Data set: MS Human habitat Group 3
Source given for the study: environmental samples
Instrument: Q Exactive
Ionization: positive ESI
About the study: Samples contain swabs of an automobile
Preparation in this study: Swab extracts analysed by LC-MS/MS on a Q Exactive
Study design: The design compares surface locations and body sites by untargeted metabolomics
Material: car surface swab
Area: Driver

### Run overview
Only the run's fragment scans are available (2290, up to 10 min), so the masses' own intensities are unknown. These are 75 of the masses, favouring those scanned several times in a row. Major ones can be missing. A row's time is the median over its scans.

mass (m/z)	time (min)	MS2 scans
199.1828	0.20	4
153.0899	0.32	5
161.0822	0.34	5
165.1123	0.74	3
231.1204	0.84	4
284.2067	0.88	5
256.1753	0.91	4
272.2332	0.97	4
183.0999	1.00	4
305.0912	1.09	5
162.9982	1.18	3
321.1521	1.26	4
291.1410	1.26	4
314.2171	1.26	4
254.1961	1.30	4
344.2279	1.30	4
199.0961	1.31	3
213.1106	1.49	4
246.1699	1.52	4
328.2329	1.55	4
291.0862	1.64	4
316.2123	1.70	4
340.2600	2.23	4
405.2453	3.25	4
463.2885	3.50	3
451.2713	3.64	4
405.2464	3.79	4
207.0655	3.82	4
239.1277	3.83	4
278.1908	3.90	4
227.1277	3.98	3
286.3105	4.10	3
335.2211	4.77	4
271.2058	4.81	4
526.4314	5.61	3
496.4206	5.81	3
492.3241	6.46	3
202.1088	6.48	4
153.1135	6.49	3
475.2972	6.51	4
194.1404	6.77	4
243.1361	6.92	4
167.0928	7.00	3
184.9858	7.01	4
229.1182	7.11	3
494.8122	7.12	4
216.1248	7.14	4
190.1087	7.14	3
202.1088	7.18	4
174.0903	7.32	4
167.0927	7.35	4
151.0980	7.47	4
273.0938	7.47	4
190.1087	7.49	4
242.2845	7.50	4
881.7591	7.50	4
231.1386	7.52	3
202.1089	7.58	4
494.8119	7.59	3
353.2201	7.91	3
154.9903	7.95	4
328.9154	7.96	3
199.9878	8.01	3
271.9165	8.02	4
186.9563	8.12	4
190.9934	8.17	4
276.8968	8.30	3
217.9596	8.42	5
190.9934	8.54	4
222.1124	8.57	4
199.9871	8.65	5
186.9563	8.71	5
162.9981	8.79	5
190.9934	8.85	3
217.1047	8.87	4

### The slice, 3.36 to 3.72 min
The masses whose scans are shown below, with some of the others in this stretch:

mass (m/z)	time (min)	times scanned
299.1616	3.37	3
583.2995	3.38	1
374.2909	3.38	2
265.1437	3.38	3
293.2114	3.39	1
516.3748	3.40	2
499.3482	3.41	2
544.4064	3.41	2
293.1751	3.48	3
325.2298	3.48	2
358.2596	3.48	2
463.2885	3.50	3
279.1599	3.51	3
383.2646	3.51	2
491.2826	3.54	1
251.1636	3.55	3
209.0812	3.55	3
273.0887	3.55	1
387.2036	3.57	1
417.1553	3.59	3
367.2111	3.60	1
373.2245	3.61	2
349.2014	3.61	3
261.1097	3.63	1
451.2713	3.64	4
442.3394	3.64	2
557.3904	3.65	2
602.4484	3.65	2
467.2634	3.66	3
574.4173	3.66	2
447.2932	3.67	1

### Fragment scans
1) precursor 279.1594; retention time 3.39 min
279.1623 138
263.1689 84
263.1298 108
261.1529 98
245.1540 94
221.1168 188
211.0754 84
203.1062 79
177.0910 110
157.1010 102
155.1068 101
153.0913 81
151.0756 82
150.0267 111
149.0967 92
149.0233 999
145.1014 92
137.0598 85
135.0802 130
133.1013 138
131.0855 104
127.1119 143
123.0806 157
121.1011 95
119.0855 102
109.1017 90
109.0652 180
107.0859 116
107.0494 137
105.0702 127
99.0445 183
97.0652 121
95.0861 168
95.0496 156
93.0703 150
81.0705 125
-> Ion C16H23O4+, likely [M+H]+ of C16H22O4; structure open. Confidence 1.00.
Ranked candidates for C16H22O4 [M+H]+:
27% Dibutyl phthalate, CCCCOC(=O)c1ccccc1C(=O)OCCCC
5% Diisobutyl phthalate, CC(C)COC(=O)c1ccccc1C(=O)OCC(C)C
68% something else
Peak formulas, by exact mass:
81.0705 C6H9+
93.0703 C7H9+
95.0496 C6H7O+
95.0861 C7H11+
97.0652 C6H9O+
99.0445 C5H7O2+
105.0702 C8H9+
107.0494 C7H7O+
107.0859 C8H11+
109.0652 C7H9O+
109.1017 C8H13+
119.0855 C9H11+
121.1011 C9H13+
123.0806 C8H11O+
127.1119 C8H15O+
131.0855 C10H11+
135.0802 C9H11O+
137.0598 C8H9O2+
145.1014 C11H13+
149.0233 C8H5O3+
149.0967 C10H13O+
151.0756 C9H11O2+
153.0913 C9H13O2+
155.1068 C9H15O2+
157.1010 C12H13+
177.0910 C11H13O2+
203.1062 C13H15O2+ loss of C3H8O2
221.1168 C13H17O3+ loss of C3H6O
279.1623 C16H23O4+ (precursor)

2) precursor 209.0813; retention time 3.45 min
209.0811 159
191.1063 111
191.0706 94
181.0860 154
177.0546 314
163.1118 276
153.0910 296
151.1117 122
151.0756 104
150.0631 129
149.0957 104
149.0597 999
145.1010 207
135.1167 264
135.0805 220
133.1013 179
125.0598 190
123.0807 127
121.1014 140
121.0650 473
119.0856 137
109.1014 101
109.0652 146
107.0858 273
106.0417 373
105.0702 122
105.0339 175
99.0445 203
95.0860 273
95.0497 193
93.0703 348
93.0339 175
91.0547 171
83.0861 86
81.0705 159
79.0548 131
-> Composition C11H13O4+; not identified further. Confidence 1.00.
Peak formulas, by exact mass:
79.0548 C6H7+
81.0705 C6H9+
91.0547 C7H7+
93.0339 C6H5O+
93.0703 C7H9+
95.0497 C6H7O+
95.0860 C7H11+
99.0445 C5H7O2+
105.0339 C7H5O+
105.0702 C8H9+
106.0417 C7H6O+•
107.0858 C8H11+
109.0652 C7H9O+
109.1014 C8H13+ loss of C3O4
119.0856 C9H11+ loss of C2H2O4
121.0650 C8H9O+ loss of C3H4O3
121.1014 C9H13+ loss of C2O4
123.0807 C8H11O+ loss of C3H2O3
125.0598 C7H9O2+ loss of C4H4O2
135.0805 C9H11O+ loss of C2H2O3
149.0597 C9H9O2+ loss of C2H4O2
151.0756 C9H11O2+ loss of C2H2O2
153.0910 C9H13O2+ loss of C2O2
177.0546 C10H9O3+ loss of CH4O
181.0860 C10H13O3+ loss of CO
191.0706 C11H11O3+ loss of H2O
209.0811 C11H13O4+ (precursor)

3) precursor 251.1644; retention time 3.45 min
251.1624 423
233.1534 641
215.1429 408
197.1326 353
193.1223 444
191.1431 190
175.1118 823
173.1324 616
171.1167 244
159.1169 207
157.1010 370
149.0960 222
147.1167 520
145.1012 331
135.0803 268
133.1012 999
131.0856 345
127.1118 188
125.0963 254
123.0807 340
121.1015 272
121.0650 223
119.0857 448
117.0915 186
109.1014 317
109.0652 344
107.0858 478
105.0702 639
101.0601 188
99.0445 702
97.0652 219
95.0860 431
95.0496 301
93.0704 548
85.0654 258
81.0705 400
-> Composition C15H23O3+; not identified further. Confidence 1.00.
Peak formulas, by exact mass:
81.0705 C6H9+
85.0654 C5H9O+
93.0704 C7H9+
95.0496 C6H7O+
95.0860 C7H11+
97.0652 C6H9O+
99.0445 C5H7O2+
101.0601 C5H9O2+
105.0702 C8H9+
107.0858 C8H11+
109.0652 C7H9O+
109.1014 C8H13+
117.0915 C6H13O2+
119.0857 C9H11+
121.0650 C8H9O+
121.1015 C9H13+
123.0807 C8H11O+
125.0963 C8H13O+
127.1118 C8H15O+
131.0856 C10H11+
135.0803 C9H11O+
145.1012 C11H13+
147.1167 C11H15+
149.0960 C10H13O+
157.1010 C12H13+
159.1169 C12H15+ loss of C3H8O3
171.1167 C13H15+
173.1324 C13H17+ loss of C2H6O3
175.1118 C12H15O+ loss of C3H8O2
191.1431 C13H19O+ loss of C2H4O2
193.1223 C12H17O2+ loss of C3H6O
197.1326 C15H17+ loss of 3 H2O
215.1429 C15H19O+ loss of 2 H2O
233.1534 C15H21O2+ loss of H2O
251.1624 C15H23O3+ (precursor)

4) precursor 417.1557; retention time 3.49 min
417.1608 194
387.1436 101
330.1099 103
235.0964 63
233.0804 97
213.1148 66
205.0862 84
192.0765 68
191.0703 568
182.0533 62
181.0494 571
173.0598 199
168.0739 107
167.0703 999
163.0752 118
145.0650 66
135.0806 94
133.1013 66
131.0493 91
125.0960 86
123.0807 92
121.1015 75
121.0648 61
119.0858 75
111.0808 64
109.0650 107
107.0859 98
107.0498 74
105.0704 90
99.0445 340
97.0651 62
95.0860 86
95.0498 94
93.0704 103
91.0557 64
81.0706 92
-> Composition C22H25O8+; not identified further. Confidence 0.96.
Peak formulas, by exact mass:
81.0706 C6H9+
93.0704 C7H9+
95.0498 C6H7O+
95.0860 C7H11+
97.0651 C6H9O+
99.0445 C5H7O2+
105.0704 C8H9+
107.0498 C7H7O+
107.0859 C8H11+
109.0650 C7H9O+
111.0808 C7H11O+
119.0858 C9H11+
121.0648 C8H9O+
121.1015 C9H13+
123.0807 C8H11O+
125.0960 C8H13O+
131.0493 C9H7O+
135.0806 C9H11O+
145.0650 C10H9O+
163.0752 C10H11O2+
167.0703 C9H11O3+
173.0598 C11H9O2+
181.0494 C9H9O4+
191.0703 C11H11O3+
205.0862 C12H13O3+
233.0804 C13H13O4+
235.0964 C13H15O4+
330.1099 C18H18O6+•
387.1436 C21H23O7+ loss of CH2O

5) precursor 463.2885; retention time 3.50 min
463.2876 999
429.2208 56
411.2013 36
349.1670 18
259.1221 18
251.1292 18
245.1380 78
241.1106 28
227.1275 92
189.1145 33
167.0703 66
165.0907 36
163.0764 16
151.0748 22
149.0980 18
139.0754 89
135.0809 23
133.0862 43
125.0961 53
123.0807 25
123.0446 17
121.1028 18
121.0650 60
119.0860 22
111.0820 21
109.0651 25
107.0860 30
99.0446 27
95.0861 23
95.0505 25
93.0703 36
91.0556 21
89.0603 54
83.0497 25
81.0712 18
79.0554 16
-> Ion formula probably C21H44NaO9+. This ion alone may not settle the call. Confidence 0.66.
Peak formulas, by exact mass:
83.0497 C5H7O+
89.0603 C4H9O2+
93.0703 C7H9+
95.0861 C7H11+
99.0446 C5H7O2+
107.0860 C8H11+
109.0651 C7H9O+
119.0860 C9H11+
121.0650 C8H9O+
123.0446 C7H7O2+
123.0807 C8H11O+
125.0961 C8H13O+
135.0809 C9H11O+
139.0754 C8H11O2+
151.0748 C9H11O2+
163.0764 C10H11O2+
165.0907 C10H13O2+
167.0703 C9H11O3+
227.1275 C12H19O4+
245.1380 C12H21O5+
251.1292 C14H19O4+
463.2876 C21H44NaO9+ (precursor)

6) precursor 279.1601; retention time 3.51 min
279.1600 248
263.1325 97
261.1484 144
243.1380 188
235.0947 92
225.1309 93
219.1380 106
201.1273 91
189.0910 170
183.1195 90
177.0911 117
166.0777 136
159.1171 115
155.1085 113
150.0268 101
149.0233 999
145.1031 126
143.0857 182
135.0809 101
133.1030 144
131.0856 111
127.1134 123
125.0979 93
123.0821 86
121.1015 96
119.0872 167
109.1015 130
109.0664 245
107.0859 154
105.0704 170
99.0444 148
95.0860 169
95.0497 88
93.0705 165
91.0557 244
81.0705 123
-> Ion C16H23O4+, likely [M+H]+ of C16H22O4; structure open. Confidence 1.00.
Peak formulas, by exact mass:
81.0705 C6H9+
93.0705 C7H9+
95.0497 C6H7O+
95.0860 C7H11+
99.0444 C5H7O2+
105.0704 C8H9+
107.0859 C8H11+
109.1015 C8H13+
121.1015 C9H13+
131.0856 C10H11+
135.0809 C9H11O+
143.0857 C11H11+
149.0233 C8H5O3+
159.1171 C12H15+
166.0777 C13H10+•
177.0911 C11H13O2+
189.0910 C12H13O2+ loss of C4H10O2
201.1273 C14H17O+ loss of C2H6O3
219.1380 C14H19O2+ loss of C2H4O2
243.1380 C16H19O2+ loss of 2 H2O
261.1484 C16H21O3+ loss of H2O
279.1600 C16H23O4+ (precursor)

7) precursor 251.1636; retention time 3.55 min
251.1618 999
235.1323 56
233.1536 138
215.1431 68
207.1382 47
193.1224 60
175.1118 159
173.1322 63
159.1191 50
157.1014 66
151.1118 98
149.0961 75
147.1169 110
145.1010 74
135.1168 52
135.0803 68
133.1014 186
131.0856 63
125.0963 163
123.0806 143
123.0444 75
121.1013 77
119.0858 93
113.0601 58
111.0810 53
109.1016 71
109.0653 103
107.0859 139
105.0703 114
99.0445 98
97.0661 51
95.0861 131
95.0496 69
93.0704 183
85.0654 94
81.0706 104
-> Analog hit: 2-Methyl-6-methylidene-9-propan-2-yl-11-oxatricyclo[6.2.1.01,5]undecan-8-ol | C=C1CC2(O)OC3(CC2C(C)C)C(C)CCC13 | [M+H-H2O]+ | delta +31.9898 | +O2. Ion formula C15H23O3+. Treat the relationship as a lead only.
Peak formulas, by exact mass:
81.0706 C6H9+
85.0654 C5H9O+
93.0704 C7H9+
95.0861 C7H11+
99.0445 C5H7O2+
105.0703 C8H9+
107.0859 C8H11+
109.0653 C7H9O+
109.1016 C8H13+
111.0810 C7H11O+
113.0601 C6H9O2+
119.0858 C9H11+
121.1013 C9H13+
123.0444 C7H7O2+
123.0806 C8H11O+
131.0856 C10H11+
135.0803 C9H11O+
135.1168 C10H15+
145.1010 C11H13+
147.1169 C11H15+
149.0961 C10H13O+
173.1322 C13H17+ loss of C2H6O3
193.1224 C12H17O2+ loss of C3H6O
207.1382 C13H19O2+ loss of C2H4O
233.1536 C15H21O2+ loss of H2O
251.1618 C15H23O3+ (precursor)

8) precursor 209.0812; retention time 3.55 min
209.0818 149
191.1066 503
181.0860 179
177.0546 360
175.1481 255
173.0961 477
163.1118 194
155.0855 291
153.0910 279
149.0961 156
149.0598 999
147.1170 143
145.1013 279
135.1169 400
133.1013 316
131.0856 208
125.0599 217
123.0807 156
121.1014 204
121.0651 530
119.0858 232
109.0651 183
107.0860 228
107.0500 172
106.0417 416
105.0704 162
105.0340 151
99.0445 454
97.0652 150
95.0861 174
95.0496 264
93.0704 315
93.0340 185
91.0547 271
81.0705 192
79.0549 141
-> Composition C11H13O4+; not identified further. Confidence 1.00.
Peak formulas, by exact mass:
79.0549 C6H7+
81.0705 C6H9+
91.0547 C7H7+
93.0340 C6H5O+
93.0704 C7H9+
95.0496 C6H7O+
95.0861 C7H11+
97.0652 C6H9O+
99.0445 C5H7O2+
105.0340 C7H5O+
105.0704 C8H9+
106.0417 C7H6O+•
107.0500 C7H7O+
107.0860 C8H11+
109.0651 C7H9O+
119.0858 C9H11+ loss of C2H2O4
121.0651 C8H9O+ loss of C3H4O3
121.1014 C9H13+ loss of C2O4
123.0807 C8H11O+ loss of C3H2O3
125.0599 C7H9O2+ loss of C4H4O2
131.0856 C10H11+ loss of CH2O4
149.0598 C9H9O2+ loss of C2H4O2
153.0910 C9H13O2+ loss of C2O2
177.0546 C10H9O3+ loss of CH4O
181.0860 C10H13O3+ loss of CO
209.0818 C11H13O4+ (precursor)

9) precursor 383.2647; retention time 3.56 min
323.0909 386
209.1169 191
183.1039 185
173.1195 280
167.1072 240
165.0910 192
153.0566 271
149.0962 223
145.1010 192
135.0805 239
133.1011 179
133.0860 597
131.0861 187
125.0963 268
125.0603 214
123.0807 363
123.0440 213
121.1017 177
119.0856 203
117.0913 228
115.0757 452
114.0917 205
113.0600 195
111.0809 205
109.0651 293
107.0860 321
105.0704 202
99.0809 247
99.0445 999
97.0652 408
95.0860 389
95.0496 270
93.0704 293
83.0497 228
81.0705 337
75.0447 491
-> Low-mass fragments fit 149.0962 C10H13O+, 145.1010 C11H13+, 135.0805 C9H11O+, 131.0861 C10H11+, 125.0963 C8H13O+, 125.0603 C7H9O2+, 123.0807 C8H11O+, 121.1017 C9H13+, 119.0856 C9H11+, 117.0913 C6H13O2+, 115.0757 C6H11O2+, 114.0917 C6H12NO+, 113.0600 C6H9O2+, 111.0809 C7H11O+, 109.0651 C7H9O+, 107.0860 C8H11+, 105.0704 C8H9+, 99.0809 C6H11O+, 99.0445 C5H7O2+, 97.0652 C6H9O+, 95.0860 C7H11+, 95.0496 C6H7O+, 93.0704 C7H9+, 83.0497 C5H7O+, 81.0705 C6H9+, 75.0447 C3H7O2+. Tentative formulas, best first: C19H35N4O4+ 0.29.

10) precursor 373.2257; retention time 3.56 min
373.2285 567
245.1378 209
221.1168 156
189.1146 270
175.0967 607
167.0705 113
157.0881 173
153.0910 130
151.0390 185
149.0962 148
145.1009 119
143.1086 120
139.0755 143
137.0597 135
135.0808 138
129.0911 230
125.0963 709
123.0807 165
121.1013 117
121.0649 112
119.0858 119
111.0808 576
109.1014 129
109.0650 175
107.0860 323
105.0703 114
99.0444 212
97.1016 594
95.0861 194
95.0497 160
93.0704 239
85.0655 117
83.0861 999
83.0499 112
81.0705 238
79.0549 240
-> Low-mass fragments fit 149.0962 C10H13O+, 145.1009 C11H13+, 135.0808 C9H11O+, 129.0911 C7H13O2+, 125.0963 C8H13O+, 123.0807 C8H11O+, 121.1013 C9H13+, 121.0649 C8H9O+, 119.0858 C9H11+, 111.0808 C7H11O+, 109.1014 C8H13+, 109.0650 C7H9O+, 107.0860 C8H11+, 105.0703 C8H9+, 99.0444 C5H7O2+, 97.1016 C7H13+, 95.0861 C7H11+, 95.0497 C6H7O+, 93.0704 C7H9+, 85.0655 C5H9O+, 83.0861 C6H11+, 83.0499 C5H7O+, 81.0705 C6H9+, 79.0549 C6H7+.

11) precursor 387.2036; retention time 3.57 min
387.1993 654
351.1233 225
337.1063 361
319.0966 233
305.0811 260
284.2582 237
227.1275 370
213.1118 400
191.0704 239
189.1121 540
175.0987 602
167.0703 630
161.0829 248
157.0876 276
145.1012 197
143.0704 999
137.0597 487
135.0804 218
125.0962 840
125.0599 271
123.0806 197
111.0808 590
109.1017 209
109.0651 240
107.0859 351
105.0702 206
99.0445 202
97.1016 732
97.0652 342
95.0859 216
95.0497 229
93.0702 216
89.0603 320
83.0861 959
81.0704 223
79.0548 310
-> Ion formula probably C19H31O8+. A better scan would help confirm this. Confidence 0.65.
Peak formulas, by exact mass:
79.0548 C6H7+
81.0704 C6H9+
83.0861 C6H11+
89.0603 C4H9O2+
93.0702 C7H9+
95.0497 C6H7O+
95.0859 C7H11+
97.0652 C6H9O+
97.1016 C7H13+
99.0445 C5H7O2+
105.0702 C8H9+
107.0859 C8H11+
109.0651 C7H9O+
109.1017 C8H13+
111.0808 C7H11O+
123.0806 C8H11O+
125.0599 C7H9O2+
125.0962 C8H13O+
135.0804 C9H11O+
137.0597 C8H9O2+
143.0704 C7H11O3+
145.1012 C11H13+
167.0703 C9H11O3+
189.1121 C9H17O4+
191.0704 C11H11O3+
213.1118 C11H17O4+
227.1275 C12H19O4+
387.1993 C19H31O8+ (precursor)

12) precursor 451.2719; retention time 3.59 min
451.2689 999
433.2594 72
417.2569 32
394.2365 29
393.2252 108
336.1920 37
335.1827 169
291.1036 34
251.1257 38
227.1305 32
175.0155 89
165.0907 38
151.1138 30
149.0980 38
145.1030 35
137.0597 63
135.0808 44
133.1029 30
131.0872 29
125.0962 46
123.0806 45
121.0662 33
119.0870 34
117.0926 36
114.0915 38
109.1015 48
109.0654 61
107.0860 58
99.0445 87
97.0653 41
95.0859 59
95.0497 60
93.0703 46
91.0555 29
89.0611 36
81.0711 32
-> Low-mass fragments fit 135.0808 C9H11O+, 125.0962 C8H13O+, 123.0806 C8H11O+, 114.0915 C6H12NO+, 109.1015 C8H13+, 109.0654 C7H9O+, 107.0860 C8H11+, 99.0445 C5H7O2+, 97.0653 C6H9O+, 95.0859 C7H11+, 95.0497 C6H7O+, 93.0703 C7H9+.

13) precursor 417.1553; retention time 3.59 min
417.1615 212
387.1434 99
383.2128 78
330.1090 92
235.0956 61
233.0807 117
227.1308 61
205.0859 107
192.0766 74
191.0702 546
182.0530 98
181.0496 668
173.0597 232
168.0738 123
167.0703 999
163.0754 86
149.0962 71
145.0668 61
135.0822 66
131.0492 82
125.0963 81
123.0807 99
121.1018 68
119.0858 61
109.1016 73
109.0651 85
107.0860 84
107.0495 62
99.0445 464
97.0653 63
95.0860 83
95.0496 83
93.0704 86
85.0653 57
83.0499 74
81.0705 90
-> Composition C22H25O8+; not identified further. Confidence 0.96.
Peak formulas, by exact mass:
81.0705 C6H9+
83.0499 C5H7O+
85.0653 C5H9O+
93.0704 C7H9+
95.0496 C6H7O+
95.0860 C7H11+
97.0653 C6H9O+
99.0445 C5H7O2+
107.0495 C7H7O+
107.0860 C8H11+
109.0651 C7H9O+
109.1016 C8H13+
119.0858 C9H11+
121.1018 C9H13+
123.0807 C8H11O+
125.0963 C8H13O+
131.0492 C9H7O+
149.0962 C10H13O+
163.0754 C10H11O2+
167.0703 C9H11O3+
173.0597 C11H9O2+
181.0496 C9H9O4+
191.0702 C11H11O3+
205.0859 C12H13O3+
233.0807 C13H13O4+
235.0956 C13H15O4+
387.1434 C21H23O7+ loss of CH2O

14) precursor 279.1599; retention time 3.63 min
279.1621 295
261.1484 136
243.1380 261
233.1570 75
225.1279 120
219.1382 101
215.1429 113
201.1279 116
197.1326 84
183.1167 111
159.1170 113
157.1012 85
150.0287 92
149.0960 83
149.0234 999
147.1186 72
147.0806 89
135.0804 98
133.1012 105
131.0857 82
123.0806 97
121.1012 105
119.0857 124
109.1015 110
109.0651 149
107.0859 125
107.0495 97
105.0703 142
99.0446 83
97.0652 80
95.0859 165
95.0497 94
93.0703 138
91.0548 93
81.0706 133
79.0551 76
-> Ion C16H23O4+, likely [M+H]+ of C16H22O4; structure open. Confidence 1.00.
Ranked candidates for C16H22O4 [M+H]+:
27% Dibutyl phthalate, CCCCOC(=O)c1ccccc1C(=O)OCCCC
5% Diisobutyl phthalate, CC(C)COC(=O)c1ccccc1C(=O)OCC(C)C
68% something else
Peak formulas, by exact mass:
79.0551 C6H7+
81.0706 C6H9+
91.0548 C7H7+
93.0703 C7H9+
95.0497 C6H7O+
95.0859 C7H11+
97.0652 C6H9O+
99.0446 C5H7O2+
105.0703 C8H9+
107.0495 C7H7O+
107.0859 C8H11+
109.0651 C7H9O+
109.1015 C8H13+
119.0857 C9H11+
121.1012 C9H13+
123.0806 C8H11O+
131.0857 C10H11+
135.0804 C9H11O+
147.0806 C10H11O+
149.0234 C8H5O3+
149.0960 C10H13O+
157.1012 C12H13+
159.1170 C12H15+
183.1167 C14H15+
197.1326 C15H17+
201.1279 C14H17O+ loss of C2H6O3
215.1429 C15H19O+ loss of CH2O2 + H2O
219.1382 C14H19O2+ loss of C2H4O2
225.1279 C16H17O+ loss of 3 H2O
243.1380 C16H19O2+ loss of 2 H2O
261.1484 C16H21O3+ loss of H2O
279.1621 C16H23O4+ (precursor)

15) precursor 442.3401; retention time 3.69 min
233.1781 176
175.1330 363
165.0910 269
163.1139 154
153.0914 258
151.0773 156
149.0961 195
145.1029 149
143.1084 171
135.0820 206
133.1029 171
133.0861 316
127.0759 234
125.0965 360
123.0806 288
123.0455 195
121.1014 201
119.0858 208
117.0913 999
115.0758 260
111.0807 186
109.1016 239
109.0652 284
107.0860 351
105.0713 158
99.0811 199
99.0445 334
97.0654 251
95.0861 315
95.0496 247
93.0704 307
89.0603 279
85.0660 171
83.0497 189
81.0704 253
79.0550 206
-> Likely PPG (7), CC(O)COC(C)COC(C)COC(C)COC(C)COC(C)COC(C)CO or a close isomer (C21H44O8, [M+NH4]+). Confidence 0.76. Class: Organooxygen compounds.
Ranked candidates for C21H44O8 [M+NH4]+:
42% PPG (7), CC(O)COC(C)COC(C)COC(C)COC(C)COC(C)COC(C)CO
10% OCCCOCCCOCCCOCCCOCCCOCCCOCCCO
7% CC(O)COCC(C)OCC(C)OCC(C)OCC(C)OCC(C)OCC(C)O
41% something else
Peak formulas, by exact mass:
79.0550 C6H7+
81.0704 C6H9+
83.0497 C5H7O+
89.0603 C4H9O2+
93.0704 C7H9+
95.0496 C6H7O+
95.0861 C7H11+
97.0654 C6H9O+
99.0445 C5H7O2+
99.0811 C6H11O+
107.0860 C8H11+
109.0652 C7H9O+
109.1016 C8H13+
111.0807 C7H11O+
115.0758 C6H11O2+
117.0913 C6H13O2+
119.0858 C9H11+
121.1014 C9H13+
123.0806 C8H11O+
125.0965 C8H13O+
127.0759 C7H11O2+
149.0961 C10H13O+
153.0914 C9H13O2+
165.0910 C10H13O2+
175.1330 C9H19O3+
233.1781 C15H23NO+•

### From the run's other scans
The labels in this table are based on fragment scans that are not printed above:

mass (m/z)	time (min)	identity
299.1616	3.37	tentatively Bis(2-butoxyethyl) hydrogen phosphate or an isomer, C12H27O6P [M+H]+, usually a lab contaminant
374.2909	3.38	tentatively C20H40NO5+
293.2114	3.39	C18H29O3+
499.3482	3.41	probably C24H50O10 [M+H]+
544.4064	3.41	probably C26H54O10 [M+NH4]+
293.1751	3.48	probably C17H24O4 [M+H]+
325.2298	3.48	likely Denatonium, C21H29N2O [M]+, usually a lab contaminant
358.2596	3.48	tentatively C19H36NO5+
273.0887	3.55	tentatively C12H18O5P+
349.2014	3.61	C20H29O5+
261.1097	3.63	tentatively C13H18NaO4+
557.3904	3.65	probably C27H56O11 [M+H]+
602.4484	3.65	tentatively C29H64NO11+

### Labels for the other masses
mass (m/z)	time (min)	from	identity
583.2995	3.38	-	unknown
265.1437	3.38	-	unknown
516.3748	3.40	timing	probably [M+NH4]+ of the molecule that gives 499.3482 (C24H50O10)
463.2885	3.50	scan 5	tentatively C21H44NaO9+
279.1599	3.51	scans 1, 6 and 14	probably C16H22O4 [M+H]+
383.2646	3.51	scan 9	unknown
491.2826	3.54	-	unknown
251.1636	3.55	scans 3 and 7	C15H23O3+
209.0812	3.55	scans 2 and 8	C11H13O4+
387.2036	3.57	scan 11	tentatively C19H31O8+
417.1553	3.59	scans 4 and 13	C22H25O8+
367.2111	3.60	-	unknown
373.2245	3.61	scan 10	unknown
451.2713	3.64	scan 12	unknown
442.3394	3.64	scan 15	likely PPG (7) or an isomer, C21H44O8 [M+NH4]+, usually a lab contaminant
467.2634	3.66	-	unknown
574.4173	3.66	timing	probably [M+NH4]+ of the molecule that gives 557.3904 (C27H56O11)
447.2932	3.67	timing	probably [M+Na]+ of the molecule that gives 442.3394 (likely PPG (7) or an isomer), usually a lab contaminant

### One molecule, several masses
- At 3.41 min, 2 masses probably come from one molecule, C24H50O10: 499.3482 [M+H]+ and 516.3748 [M+NH4]+.
- At 3.64 min, 2 masses probably come from one molecule, likely PPG (7) or an isomer (C21H44O8), usually a lab contaminant: 442.3394 [M+NH4]+ and 447.2932 [M+Na]+.
- At 3.65 min, 2 masses probably come from one molecule, C27H56O11: 557.3904 [M+H]+ and 574.4173 [M+NH4]+.